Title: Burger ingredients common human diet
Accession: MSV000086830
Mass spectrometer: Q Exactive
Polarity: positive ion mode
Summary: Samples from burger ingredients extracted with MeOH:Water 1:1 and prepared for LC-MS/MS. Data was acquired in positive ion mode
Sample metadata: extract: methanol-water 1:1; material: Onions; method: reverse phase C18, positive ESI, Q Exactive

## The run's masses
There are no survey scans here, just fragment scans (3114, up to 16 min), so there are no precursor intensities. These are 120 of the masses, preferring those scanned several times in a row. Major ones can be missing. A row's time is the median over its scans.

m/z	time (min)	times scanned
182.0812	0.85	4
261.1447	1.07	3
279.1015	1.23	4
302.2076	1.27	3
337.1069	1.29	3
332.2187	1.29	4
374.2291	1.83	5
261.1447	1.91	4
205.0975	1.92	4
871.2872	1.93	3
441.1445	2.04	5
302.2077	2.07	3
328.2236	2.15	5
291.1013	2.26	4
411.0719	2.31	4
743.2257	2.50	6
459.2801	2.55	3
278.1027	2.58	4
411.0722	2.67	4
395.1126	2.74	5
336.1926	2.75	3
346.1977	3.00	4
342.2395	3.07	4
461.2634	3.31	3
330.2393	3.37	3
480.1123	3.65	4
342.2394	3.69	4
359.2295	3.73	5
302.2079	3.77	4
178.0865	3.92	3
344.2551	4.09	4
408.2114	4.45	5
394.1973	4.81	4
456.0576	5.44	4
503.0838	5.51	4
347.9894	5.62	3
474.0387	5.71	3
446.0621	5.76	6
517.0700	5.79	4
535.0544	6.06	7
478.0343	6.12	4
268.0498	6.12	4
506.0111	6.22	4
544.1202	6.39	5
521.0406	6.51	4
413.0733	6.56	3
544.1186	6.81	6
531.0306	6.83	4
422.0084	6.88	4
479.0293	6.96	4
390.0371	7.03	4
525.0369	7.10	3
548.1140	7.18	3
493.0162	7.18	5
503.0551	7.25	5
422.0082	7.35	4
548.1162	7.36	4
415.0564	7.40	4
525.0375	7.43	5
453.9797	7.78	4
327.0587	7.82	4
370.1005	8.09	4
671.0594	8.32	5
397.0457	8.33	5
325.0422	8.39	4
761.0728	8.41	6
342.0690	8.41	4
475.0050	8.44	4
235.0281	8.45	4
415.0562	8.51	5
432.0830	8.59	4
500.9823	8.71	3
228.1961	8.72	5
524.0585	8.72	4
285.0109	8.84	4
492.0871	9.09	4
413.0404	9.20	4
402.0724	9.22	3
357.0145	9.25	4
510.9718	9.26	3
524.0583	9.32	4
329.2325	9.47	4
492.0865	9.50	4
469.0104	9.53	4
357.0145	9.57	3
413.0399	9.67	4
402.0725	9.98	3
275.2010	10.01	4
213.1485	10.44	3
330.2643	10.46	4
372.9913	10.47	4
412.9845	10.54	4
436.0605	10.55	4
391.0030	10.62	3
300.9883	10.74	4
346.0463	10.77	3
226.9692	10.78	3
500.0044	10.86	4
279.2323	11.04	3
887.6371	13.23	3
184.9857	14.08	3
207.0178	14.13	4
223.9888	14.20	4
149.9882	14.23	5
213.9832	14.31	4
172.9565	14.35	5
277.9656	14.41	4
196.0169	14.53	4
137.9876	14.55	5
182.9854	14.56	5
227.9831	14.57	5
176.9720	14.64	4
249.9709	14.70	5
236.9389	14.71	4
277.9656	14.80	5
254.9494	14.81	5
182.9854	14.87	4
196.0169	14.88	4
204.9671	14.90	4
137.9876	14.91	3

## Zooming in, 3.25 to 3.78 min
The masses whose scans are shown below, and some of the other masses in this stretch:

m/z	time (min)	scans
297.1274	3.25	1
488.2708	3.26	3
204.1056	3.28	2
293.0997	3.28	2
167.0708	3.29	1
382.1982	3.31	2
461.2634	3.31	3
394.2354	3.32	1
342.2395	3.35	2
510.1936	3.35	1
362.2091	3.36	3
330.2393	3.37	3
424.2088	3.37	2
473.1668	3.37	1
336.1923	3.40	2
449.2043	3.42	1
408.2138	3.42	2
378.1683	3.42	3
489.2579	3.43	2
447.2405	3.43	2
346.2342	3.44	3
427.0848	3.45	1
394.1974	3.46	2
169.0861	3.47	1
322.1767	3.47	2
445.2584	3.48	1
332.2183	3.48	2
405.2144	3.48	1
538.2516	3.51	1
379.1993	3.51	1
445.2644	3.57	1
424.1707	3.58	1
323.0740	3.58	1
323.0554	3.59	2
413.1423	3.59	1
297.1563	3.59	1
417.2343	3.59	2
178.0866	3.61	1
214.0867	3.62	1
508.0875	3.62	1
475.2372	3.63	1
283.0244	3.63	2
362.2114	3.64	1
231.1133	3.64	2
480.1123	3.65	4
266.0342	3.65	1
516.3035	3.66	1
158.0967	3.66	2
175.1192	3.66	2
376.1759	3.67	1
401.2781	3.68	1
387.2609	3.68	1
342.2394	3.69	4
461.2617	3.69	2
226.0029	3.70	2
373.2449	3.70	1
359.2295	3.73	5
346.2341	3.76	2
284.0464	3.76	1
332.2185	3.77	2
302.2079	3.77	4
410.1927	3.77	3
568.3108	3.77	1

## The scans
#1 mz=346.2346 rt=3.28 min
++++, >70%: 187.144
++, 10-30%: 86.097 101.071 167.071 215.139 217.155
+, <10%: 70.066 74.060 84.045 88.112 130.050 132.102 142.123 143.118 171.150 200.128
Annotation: Ion C16H32N3O5+, likely [M+H]+ of C16H31N3O5; structure open. Confidence 0.96. Likely class: Polypeptides.
Peak assignments: 74.060 C3H8NO+; 86.097 C5H12N+; 88.112 C5H14N+; 101.071 C4H9N2O+; 142.123 C8H16NO+; 143.118 C7H15N2O+; 167.071 C9H11O3+; 187.144 C9H19N2O2+; 200.128 C10H18NO3+; 215.139 C10H19N2O3+; 217.155 C10H21N2O3+
Structure candidates for C16H31N3O5 [M+H]+, most likely first: 0.13 Thr-Ile-Ile, CCC(C)C(NC(=O)C(NC(=O)C(N)C(C)O)C(C)CC)C(=O)O; 0.07 Thr-Ile-Leu, CCC(C)C(NC(=O)C(N)C(C)O)C(=O)NC(CC(C)C)C(=O)O; 0.05 Thr-Leu-Ile, CCC(C)C(NC(=O)C(CC(C)C)NC(=O)C(N)C(C)O)C(=O)O; 0.75 other

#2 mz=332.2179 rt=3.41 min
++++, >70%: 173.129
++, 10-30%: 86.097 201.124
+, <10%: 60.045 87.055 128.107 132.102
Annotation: Ion C15H30N3O5+, likely [M+H]+ of C15H29N3O5; structure open. Confidence 1.00. Likely class: Carboxylic acids and derivatives.
Peak assignments: 60.045 C2H6NO+; 86.097 C5H12N+; 87.055 C3H7N2O+; 128.107 C7H14NO+; 132.102 C6H14NO2+; 173.129 C8H17N2O2+; 201.124 C9H17N2O3+
Structure candidates for C15H29N3O5 [M+H]+, most likely first: 0.16 Ser-Ile-Ile, CCC(C)C(NC(=O)C(NC(=O)C(N)CO)C(C)CC)C(=O)O; 0.10 Ser-Ile-Leu, CCC(C)C(NC(=O)C(N)CO)C(=O)NC(CC(C)C)C(=O)O; 0.04 Ser-Leu-Leu, CC(C)CC(NC(=O)C(CC(C)C)NC(=O)C(N)CO)C(=O)O; 0.04 Ser-Leu-Ile, CCC(C)C(NC(=O)C(CC(C)C)NC(=O)C(N)CO)C(=O)O; 0.66 other

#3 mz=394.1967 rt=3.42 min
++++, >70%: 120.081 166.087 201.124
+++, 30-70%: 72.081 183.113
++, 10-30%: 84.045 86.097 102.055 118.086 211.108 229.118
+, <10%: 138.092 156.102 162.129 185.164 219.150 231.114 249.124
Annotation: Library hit: Glu-Val-Phe; C19H27N3O6; [M+H]+; CC(C)C(NC(=O)C(N)CCC(=O)O)C(=O)NC(Cc1ccccc1)C(=O)O. Regioisomers cannot be ruled out by MS2.
Peak assignments: 72.081 C4H10N+ valine immonium; 84.045 C4H6NO+; 102.055 C4H8NO2+ from *C(N)CCC(=O)O; 120.081 C8H10N+ phenylalanine immonium; 138.092 C8H12NO+; 156.102 C8H14NO2+; 166.087 C9H12NO2+ from *NC(Cc1ccccc1)C(=O)O; 183.113 C9H15N2O2+; 201.124 C9H17N2O3+ from *C(NC(=O)C(N)CCC(=O)O)C(C)C; 211.108 C10H15N2O3+; 229.118 C10H17N2O4+ from *C(=O)C(NC(=O)C(N)CCC(=O)O)C(C)C

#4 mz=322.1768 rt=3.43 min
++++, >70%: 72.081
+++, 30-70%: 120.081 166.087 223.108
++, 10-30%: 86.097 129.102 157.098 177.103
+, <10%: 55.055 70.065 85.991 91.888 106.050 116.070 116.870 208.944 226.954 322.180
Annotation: Tentatively Val-Gly-Phe, CC(C)C(N)C(=O)NCC(=O)NC(Cc1ccccc1)C(=O)O or a related isomer (C16H23N3O4, [M+H]+). Confidence 0.66.
Peak assignments: 70.065 C4H8N+; 72.081 C4H10N+; 86.097 C5H12N+; 116.070 C5H10NO2+; 120.081 C8H10N+; 129.102 C6H13N2O+; 157.098 C7H13N2O2+; 166.087 C9H12NO2+; 177.103 C10H13N2O+; 223.108 C11H15N2O3+; 322.180 C16H24N3O4+ (precursor)

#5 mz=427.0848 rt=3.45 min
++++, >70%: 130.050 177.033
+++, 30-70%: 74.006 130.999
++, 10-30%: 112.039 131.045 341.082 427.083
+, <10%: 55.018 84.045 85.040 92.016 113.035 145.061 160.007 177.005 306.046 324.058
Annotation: Small ions: 145.061 C5H9N2O3+, 130.050 C5H8NO3+, 113.035 C4H5N2O2+, 112.039 C5H6NO2+, 85.040 C3H5N2O+, 84.045 C4H6NO+, 55.018 C3H3O+. Candidate ion formulas, none certain: C14H23N2O9S2+, score 0.45. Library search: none.

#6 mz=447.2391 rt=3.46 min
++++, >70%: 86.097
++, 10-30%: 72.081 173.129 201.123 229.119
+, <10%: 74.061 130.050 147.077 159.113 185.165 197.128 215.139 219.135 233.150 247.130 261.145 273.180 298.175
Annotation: Small ions: 173.129 C8H17N2O2+, 86.097 C5H12N+, 72.081 C4H10N+. Possible markers: 86.097 (leucine or isoleucine immonium). Candidate ion formulas, none certain: C18H35N6O5S+, score 0.16. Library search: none.

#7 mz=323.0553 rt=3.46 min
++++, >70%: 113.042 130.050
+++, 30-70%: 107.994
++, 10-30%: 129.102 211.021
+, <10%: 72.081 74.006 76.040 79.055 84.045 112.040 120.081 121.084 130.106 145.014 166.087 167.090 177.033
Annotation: Small ions: 130.050 C5H8NO3+, 129.102 C6H13N2O+, 112.040 C5H6NO2+, 72.081 C4H10N+. Formula: undetermined. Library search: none.

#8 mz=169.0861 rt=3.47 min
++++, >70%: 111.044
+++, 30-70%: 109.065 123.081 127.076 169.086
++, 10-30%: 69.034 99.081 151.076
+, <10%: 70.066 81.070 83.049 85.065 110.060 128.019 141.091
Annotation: Ion formula C9H13O3+; adduct and structure open. Confidence 1.00.
Peak assignments: 69.034 C4H5O+; 81.070 C6H9+; 85.065 C5H9O+; 99.081 C6H11O+; 109.065 C7H9O+; 111.044 C6H7O2+; 123.081 C8H11O+; 127.076 C7H11O2+; 151.076 C9H11O2+; 169.086 C9H13O3+ (precursor)
Structure candidates for C9H12O3 [M+H]+, most likely first: 0.18 3-methyl-2-(3-oxobutyl)-2H-furan-5-one, CC(=O)CCC1OC(=O)C=C1C; 0.04 Epoxyoxophorone, CC1(C)CC(=O)C2OC2(C)C1=O; 0.03 2-(3-oxobutyl)cyclopentane-1,3-dione, CC(=O)CCC1C(=O)CCC1=O; 0.03 CC(=O)CCC1=C(C)COC1=O (in silico); 0.72 other

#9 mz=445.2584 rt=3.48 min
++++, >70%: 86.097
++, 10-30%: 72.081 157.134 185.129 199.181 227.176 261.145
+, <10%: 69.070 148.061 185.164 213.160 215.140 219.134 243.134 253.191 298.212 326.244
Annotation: Small ions: 157.134 C8H17N2O+, 148.061 C5H10NO4+, 86.097 C5H12N+, 72.081 C4H10N+. Possible markers: 86.097 (leucine or isoleucine immonium). Formula: undetermined. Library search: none.

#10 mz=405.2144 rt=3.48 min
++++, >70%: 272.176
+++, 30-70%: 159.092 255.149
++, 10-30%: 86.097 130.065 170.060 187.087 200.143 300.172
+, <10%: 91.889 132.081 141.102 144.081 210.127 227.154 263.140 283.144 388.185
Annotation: Tentatively CCC(C)C(NC(=O)C(N)Cc1c[nH]c2ccccc12)C(=O)NC(CO)C(=O)O or a related isomer (C20H28N4O5, [M+H]+). Confidence 0.52. Likely class: Polypeptides.
Peak assignments: 86.097 C5H12N+; 130.065 C9H8N+; 132.081 C9H10N+; 141.102 C7H13N2O+; 144.081 C10H10N+; 159.092 C10H11N2+; 170.060 C11H8NO+; 187.087 C11H11N2O+; 200.143 C14H18N+; 210.127 C15H16N+; 227.154 C15H19N2+; 255.149 C16H19N2O+; 263.140 C14H19N2O3+; 272.176 C16H22N3O+; 283.144 C17H19N2O2+; 300.172 C17H22N3O2+
Structure candidates for C20H28N4O5 [M+H]+, most likely first: 0.14 CCC(C)C(NC(=O)C(N)Cc1c[nH]c2ccccc12)C(=O)NC(CO)C(=O)O; 0.05 CC(C)CC(NC(=O)C(N)Cc1c[nH]c2ccccc12)C(=O)NC(CO)C(=O)O; 0.81 other

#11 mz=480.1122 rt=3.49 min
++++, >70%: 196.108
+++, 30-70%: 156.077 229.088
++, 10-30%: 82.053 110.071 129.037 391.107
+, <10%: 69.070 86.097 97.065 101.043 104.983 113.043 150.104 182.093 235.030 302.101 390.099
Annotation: Small ions: 156.077 C6H10N3O2+, 110.071 C5H8N3+, 97.065 C6H9O+, 86.097 C5H12N+. Possible markers: 110.071 (histidine immonium). Formula: undetermined. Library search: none.

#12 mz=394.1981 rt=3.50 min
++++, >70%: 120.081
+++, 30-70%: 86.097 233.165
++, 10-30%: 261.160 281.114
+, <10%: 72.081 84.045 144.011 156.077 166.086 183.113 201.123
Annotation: Tentatively Leu-Phe-Asp, CC(C)CC(N)C(=O)NC(Cc1ccccc1)C(=O)NC(CC(=O)O)C(=O)O or a related isomer (C19H27N3O6, [M+H]+). Confidence 0.53. Likely class: Carboxylic acids and derivatives.
Peak assignments: 72.081 C4H10N+; 86.097 C5H12N+; 120.081 C8H10N+; 166.086 C9H12NO2+; 183.113 C9H15N2O2+; 201.123 C9H17N2O3+; 233.165 C14H21N2O+; 261.160 C15H21N2O2+; 281.114 C13H17N2O5+

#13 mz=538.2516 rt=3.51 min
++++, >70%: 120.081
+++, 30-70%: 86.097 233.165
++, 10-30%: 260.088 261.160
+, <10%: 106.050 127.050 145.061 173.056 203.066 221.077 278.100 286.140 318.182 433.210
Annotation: Ion C24H36N5O9+, likely [M+H]+ of C24H35N5O9; structure open. Confidence 0.99. Likely class: Polypeptides.
Peak assignments: 86.097 C5H12N+; 106.050 C3H8NO3+; 120.081 C8H10N+; 127.050 C5H7N2O2+; 173.056 C6H9N2O4+; 233.165 C14H21N2O+; 260.088 C9H14N3O6+; 261.160 C15H21N2O2+; 318.182 C17H24N3O3+

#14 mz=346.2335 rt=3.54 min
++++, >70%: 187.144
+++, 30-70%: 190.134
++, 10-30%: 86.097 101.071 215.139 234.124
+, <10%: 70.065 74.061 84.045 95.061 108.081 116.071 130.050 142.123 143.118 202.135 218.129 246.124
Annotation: Tentatively Thr-Ile-Leu, CCC(C)C(NC(=O)C(N)C(C)O)C(=O)NC(CC(C)C)C(=O)O or a related isomer (C16H31N3O5, [M+H]+). Confidence 0.51. Likely class: Polypeptides.
Peak assignments: 70.065 C4H8N+; 74.061 C3H8NO+; 84.045 C4H6NO+; 86.097 C5H12N+; 95.061 C5H7N2+; 101.071 C4H9N2O+; 108.081 C7H10N+; 130.050 C5H8NO3+; 142.123 C8H16NO+; 187.144 C9H19N2O2+; 190.134 C11H16N3+; 215.139 C10H19N2O3+
Structure candidates for C16H31N3O5 [M+H]+, most likely first: 0.08 Thr-Ile-Leu, CCC(C)C(NC(=O)C(N)C(C)O)C(=O)NC(CC(C)C)C(=O)O; 0.05 Thr-Ile-Ile, CCC(C)C(NC(=O)C(NC(=O)C(N)C(C)O)C(C)CC)C(=O)O; 0.05 Thr-Leu-Leu, CC(C)CC(NC(=O)C(CC(C)C)NC(=O)C(N)C(C)O)C(=O)O; 0.04 Thr-Leu-Ile, CCC(C)C(NC(=O)C(CC(C)C)NC(=O)C(N)C(C)O)C(=O)O; 0.78 other

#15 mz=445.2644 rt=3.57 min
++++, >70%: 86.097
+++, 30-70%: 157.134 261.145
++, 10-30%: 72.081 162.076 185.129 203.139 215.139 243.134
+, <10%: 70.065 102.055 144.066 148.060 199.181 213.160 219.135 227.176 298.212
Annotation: Ion C20H37N4O7+, likely [M+H]+ of C20H36N4O7; structure open. Confidence 0.98.
Peak assignments: 72.081 C4H10N+; 86.097 C5H12N+; 144.066 C6H10NO3+; 148.060 C5H10NO4+; 157.134 C8H17N2O+; 162.076 C6H12NO4+; 185.129 C9H17N2O2+; 199.181 C11H23N2O+; 203.139 C9H19N2O3+; 213.160 C11H21N2O2+; 215.139 C10H19N2O3+; 227.176 C12H23N2O2+; 243.134 C11H19N2O4+; 261.145 C11H21N2O5+; 298.212 C15H28N3O3+

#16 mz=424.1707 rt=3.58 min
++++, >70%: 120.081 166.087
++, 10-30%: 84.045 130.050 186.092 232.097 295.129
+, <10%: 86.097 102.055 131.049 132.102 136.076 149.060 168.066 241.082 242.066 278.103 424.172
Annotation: Ion C19H26N3O8+, likely [M+H]+ of C19H25N3O8; structure open. Confidence 1.00. Likely class: Carboxylic acids and derivatives.
Peak assignments: 84.045 C4H6NO+; 102.055 C4H8NO2+; 120.081 C8H10N+; 130.050 C5H8NO3+; 131.049 C9H7O+; 166.087 C9H12NO2+; 186.092 C12H12NO+; 232.097 C13H14NO3+; 278.103 C14H16NO5+; 295.129 C14H19N2O5+; 424.172 C19H26N3O8+ (precursor)
Structure candidates for C19H25N3O8 [M+H]+, most likely first: 0.17 NC(CCC(=O)NC(CCC(=O)NC(Cc1ccccc1)C(=O)O)C(=O)O)C(=O)O (in silico); 0.03 NC(CCC(=O)NC(CCC(=O)O)C(=O)NC(Cc1ccccc1)C(=O)O)C(=O)O (in silico); 0.80 other

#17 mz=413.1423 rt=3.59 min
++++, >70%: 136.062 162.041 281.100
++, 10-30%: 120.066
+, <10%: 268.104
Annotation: Level 2: N6-Threonylcarbamoyladenosine | C15H20N6O8 | [M+H]+ | CC(O)C(NC(=O)Nc1ncnc2c1ncn2C1OC(CO)C(O)C1O)C(=O)O No standard was run, so an isomer is possible.
Peak assignments: 120.066 C4H10NO3+ from *NC(C(=O)O)C(C)O; 136.062 C5H6N5+ protonated adenine; 162.041 C6H4N5O+; 281.100 C10H13N6O4+ from *n1cnc2c(NC(=O)NC(C(=O)O)C(C)O)ncnc21

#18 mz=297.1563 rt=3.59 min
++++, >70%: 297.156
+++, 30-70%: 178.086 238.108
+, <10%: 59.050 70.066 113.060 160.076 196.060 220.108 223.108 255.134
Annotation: Candidate ion formulas, none certain: C13H21N4O4+, score 0.78. Top candidate: [M+H]+ of C13H20N4O4. Under C13H21N4O4+: assigned product ions: 255.134 C12H19N2O4+, 238.108 C12H16NO4+, 223.108 C11H15N2O3+, 178.086 C10H12NO2+, 113.060 C6H9O2+, 70.066 C4H8N+. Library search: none.

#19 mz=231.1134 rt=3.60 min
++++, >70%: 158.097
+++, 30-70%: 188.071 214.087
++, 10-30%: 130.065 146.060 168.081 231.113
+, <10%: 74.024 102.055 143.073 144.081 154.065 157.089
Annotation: Level 2: Tetrahydroharman-3-carboxylic acid | C13H14N2O2 | [M+H]+ | CC1NC(C(=O)O)Cc2c1[nH]c1ccccc21.
Peak assignments: 74.024 C2H4NO2+; 102.055 C4H8NO2+; 130.065 C9H8N+ indolylmethyl (quinolinium); 144.081 C10H10N+; 146.060 C9H8NO+; 154.065 C11H8N+; 158.097 C11H12N+; 168.081 C12H10N+; 188.071 C11H10NO2+; 214.087 C13H12NO2+; 231.113 C13H15N2O2+ (precursor)

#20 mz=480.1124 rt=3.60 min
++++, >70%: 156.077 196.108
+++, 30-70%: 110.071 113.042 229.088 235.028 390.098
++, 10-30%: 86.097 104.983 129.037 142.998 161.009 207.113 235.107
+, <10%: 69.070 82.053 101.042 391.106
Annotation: Small ions: 156.077 C6H10N3O2+, 110.071 C5H8N3+, 86.097 C5H12N+, 69.070 C5H9+. Possible markers: 110.071 (histidine immonium), 86.097 (leucine or isoleucine immonium). Formula: undetermined. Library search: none.

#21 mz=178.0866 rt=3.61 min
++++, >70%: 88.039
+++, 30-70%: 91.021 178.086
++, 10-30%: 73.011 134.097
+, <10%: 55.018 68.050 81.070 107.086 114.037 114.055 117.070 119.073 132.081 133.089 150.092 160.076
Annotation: Best ion formula, uncertain: C10H12NO2+. Confidence 0.89.
Peak assignments: 88.039 C3H6NO2+; 117.070 C9H9+; 132.081 C9H10N+; 134.097 C9H12N+; 160.076 C10H10NO+; 178.086 C10H12NO2+ (precursor)

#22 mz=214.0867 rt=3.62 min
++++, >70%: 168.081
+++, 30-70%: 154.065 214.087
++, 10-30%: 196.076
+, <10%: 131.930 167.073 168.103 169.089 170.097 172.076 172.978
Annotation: Comes out with scan 19, and the two masses fit one molecule, C13H14N2O2, as [M+H]+ there and [M+H-NH3]+ here. The ion is then C13H12NO2+.
Peak assignments: 154.065 C11H8N+; 168.081 C12H10N+; 170.097 C12H12N+; 172.076 C11H10NO+; 196.076 C13H10NO+; 214.087 C13H12NO2+ (precursor)

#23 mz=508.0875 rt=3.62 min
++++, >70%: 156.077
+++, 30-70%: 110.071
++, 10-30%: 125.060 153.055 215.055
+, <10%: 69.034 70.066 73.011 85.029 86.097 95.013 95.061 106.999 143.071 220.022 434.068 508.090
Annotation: Small ions: 156.077 C6H10N3O2+, 153.055 C8H9O3+, 125.060 C7H9O2+, 110.071 C5H8N3+, 95.013 C5H3O2+. Possible markers: 110.071 (histidine immonium). Candidate ion formulas, none certain: C17H22N3O13S+, score 0.12. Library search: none.

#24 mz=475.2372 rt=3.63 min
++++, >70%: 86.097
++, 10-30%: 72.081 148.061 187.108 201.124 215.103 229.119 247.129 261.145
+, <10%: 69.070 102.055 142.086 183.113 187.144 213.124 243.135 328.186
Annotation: Small ions: 148.061 C5H10NO4+, 86.097 C5H12N+, 72.081 C4H10N+. Possible markers: 86.097 (leucine or isoleucine immonium). Formula: undetermined. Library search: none.

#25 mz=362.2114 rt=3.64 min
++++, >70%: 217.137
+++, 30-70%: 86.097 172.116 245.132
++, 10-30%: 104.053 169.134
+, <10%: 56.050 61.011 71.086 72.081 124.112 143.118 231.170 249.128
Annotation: Ion C16H32N3O4S+, likely [M+H]+ of C16H31N3O4S; structure open. Confidence 0.99. Likely class: Carboxylic acids and derivatives.
Peak assignments: 56.050 C3H6N+; 86.097 C5H12N+; 104.053 C4H10NS+; 169.134 C9H17N2O+; 172.116 C9H18NS+; 217.137 C10H21N2OS+; 231.170 C11H23N2O3+; 245.132 C11H21N2O2S+

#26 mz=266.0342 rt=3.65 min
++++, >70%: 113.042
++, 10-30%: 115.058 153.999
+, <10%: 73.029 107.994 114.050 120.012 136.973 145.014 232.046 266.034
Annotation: Best ion formula, uncertain: C9H16NO2S3+. Confidence 0.61.
Peak assignments: 73.029 C3H5O2+; 113.042 C6H9S+; 115.058 C6H11S+; 136.973 C3H5O2S2+; 145.014 C6H9S2+; 153.999 C3H8NO2S2+; 232.046 C9H14NO2S2+; 266.034 C9H16NO2S3+ (precursor)

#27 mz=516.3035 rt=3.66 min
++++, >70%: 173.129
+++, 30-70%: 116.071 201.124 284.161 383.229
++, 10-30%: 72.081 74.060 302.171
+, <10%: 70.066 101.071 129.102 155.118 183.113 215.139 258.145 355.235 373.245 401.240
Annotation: Ion C23H42N5O8+, likely [M+H]+ of C23H41N5O8; structure open. Confidence 0.99. Likely class: Carboxylic acids and derivatives.
Peak assignments: 70.066 C4H8N+; 72.081 C4H10N+; 74.060 C3H8NO+; 101.071 C4H9N2O+; 116.071 C5H10NO2+; 155.118 C8H15N2O+; 173.129 C8H17N2O2+; 183.113 C9H15N2O2+; 201.124 C9H17N2O3+; 215.139 C10H19N2O3+; 284.161 C13H22N3O4+; 302.171 C13H24N3O5+; 355.235 C17H31N4O4+; 383.229 C18H31N4O5+; 401.240 C18H33N4O6+
Structure candidates for C23H41N5O8 [M+H]+, most likely first: 0.17 CC(C)C(NC(=O)C(N)C(C)O)C(=O)NC(C(=O)NC(C(=O)N1CCCC1C(=O)O)C(C)C)C(C)O (in silico); 0.83 other

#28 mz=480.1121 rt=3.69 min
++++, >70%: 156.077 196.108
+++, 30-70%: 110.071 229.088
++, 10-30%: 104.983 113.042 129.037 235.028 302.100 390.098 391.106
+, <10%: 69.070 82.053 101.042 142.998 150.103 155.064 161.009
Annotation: Small ions: 156.077 C6H10N3O2+, 110.071 C5H8N3+. Possible markers: 110.071 (histidine immonium). Candidate ion formulas, none certain: C17H26N3O9S2+, score 0.11. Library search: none.

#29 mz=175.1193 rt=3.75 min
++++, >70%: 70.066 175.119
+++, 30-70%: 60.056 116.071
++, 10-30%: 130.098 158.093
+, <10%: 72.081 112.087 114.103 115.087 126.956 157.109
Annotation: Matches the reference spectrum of Arginine. Formula C6H14N4O2, ion [M+H]+, structure N=C(N)NCCCC(N)C(=O)O. Compound class: Organic acids and derivatives > Carboxylic acids and derivatives.
Peak assignments: 70.066 C4H8N+; 72.081 C4H10N+; 112.087 C5H10N3+; 114.103 C5H12N3+; 115.087 C5H11N2O+; 116.071 C5H10NO2+ from *CCCC(N)C(=O)O; 130.098 C5H12N3O+; 157.109 C6H13N4O+; 158.093 C6H12N3O2+; 175.119 C6H15N4O2+ (precursor)

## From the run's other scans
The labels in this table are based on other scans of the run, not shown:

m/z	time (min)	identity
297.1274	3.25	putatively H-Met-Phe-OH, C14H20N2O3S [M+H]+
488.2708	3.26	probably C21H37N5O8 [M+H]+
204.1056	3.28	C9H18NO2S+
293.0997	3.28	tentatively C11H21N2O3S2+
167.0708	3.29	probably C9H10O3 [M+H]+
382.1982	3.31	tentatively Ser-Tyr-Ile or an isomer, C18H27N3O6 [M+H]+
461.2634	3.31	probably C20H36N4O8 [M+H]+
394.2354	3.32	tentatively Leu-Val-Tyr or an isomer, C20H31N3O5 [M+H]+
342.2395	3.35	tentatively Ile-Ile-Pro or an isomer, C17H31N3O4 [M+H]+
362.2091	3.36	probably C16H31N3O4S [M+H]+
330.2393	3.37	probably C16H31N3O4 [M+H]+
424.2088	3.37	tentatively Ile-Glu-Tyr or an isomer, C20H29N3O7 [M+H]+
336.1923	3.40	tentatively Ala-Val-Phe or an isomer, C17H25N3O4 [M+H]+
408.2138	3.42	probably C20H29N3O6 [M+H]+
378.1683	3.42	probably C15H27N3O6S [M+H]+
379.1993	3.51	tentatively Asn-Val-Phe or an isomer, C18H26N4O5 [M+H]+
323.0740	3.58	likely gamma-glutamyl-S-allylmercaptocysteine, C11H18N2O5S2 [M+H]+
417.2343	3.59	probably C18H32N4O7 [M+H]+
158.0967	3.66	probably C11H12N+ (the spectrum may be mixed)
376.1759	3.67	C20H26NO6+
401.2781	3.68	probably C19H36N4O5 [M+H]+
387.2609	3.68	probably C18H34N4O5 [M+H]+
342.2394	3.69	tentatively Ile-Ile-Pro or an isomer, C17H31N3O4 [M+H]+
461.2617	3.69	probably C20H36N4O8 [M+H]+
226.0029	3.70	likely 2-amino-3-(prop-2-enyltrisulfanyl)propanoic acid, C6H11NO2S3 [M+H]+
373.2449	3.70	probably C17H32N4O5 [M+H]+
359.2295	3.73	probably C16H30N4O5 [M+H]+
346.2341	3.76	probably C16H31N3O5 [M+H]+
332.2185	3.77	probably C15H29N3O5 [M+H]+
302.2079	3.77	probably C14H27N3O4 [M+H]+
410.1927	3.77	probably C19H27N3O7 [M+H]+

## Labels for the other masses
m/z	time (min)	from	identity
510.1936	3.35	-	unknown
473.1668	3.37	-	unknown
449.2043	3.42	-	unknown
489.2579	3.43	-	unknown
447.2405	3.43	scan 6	unknown
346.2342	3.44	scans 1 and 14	tentatively Thr-Ile-Leu or an isomer, C16H31N3O5 [M+H]+
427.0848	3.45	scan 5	unknown
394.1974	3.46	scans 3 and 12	putatively Glu-Val-Phe, C19H27N3O6 [M+H]+
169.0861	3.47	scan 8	C9H13O3+
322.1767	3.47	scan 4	tentatively Val-Gly-Phe or an isomer, C16H23N3O4 [M+H]+
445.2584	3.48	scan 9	unknown
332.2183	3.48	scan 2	probably C15H29N3O5 [M+H]+
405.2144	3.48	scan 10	tentatively CCC(C)C(NC(=O)C(N)Cc1c[nH]c2ccccc12)C(=O)NC(CO)C(=O)O or an isomer, C20H28N4O5 [M+H]+
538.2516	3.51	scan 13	probably C24H35N5O9 [M+H]+
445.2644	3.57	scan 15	probably C20H36N4O7 [M+H]+
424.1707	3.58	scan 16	probably C19H25N3O8 [M+H]+
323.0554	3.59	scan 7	unknown
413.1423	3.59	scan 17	putatively N6-Threonylcarbamoyladenosine, C15H20N6O8 [M+H]+
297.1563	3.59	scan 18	unknown
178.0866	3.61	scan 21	tentatively C10H12NO2+
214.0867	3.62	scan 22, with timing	probably [M+H-NH3]+ of the molecule that gives 231.1133 (putatively Tetrahydroharman-3-carboxylic acid)
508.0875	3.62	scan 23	unknown
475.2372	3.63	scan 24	unknown
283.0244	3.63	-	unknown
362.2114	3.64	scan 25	probably C16H31N3O4S [M+H]+
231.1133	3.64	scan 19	putatively Tetrahydroharman-3-carboxylic acid, C13H14N2O2 [M+H]+
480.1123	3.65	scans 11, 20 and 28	unknown
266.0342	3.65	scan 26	tentatively C9H16NO2S3+
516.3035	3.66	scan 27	probably C23H41N5O8 [M+H]+
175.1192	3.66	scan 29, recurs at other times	putatively Arginine, C6H14N4O2 [M+H]+ (perhaps background, or a peak's tail)
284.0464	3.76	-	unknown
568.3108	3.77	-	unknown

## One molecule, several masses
- At 3.64 min, 2 masses probably come from one molecule, putatively Tetrahydroharman-3-carboxylic acid (C13H14N2O2): 231.1133 [M+H]+ and 214.0867 [M+H-NH3]+.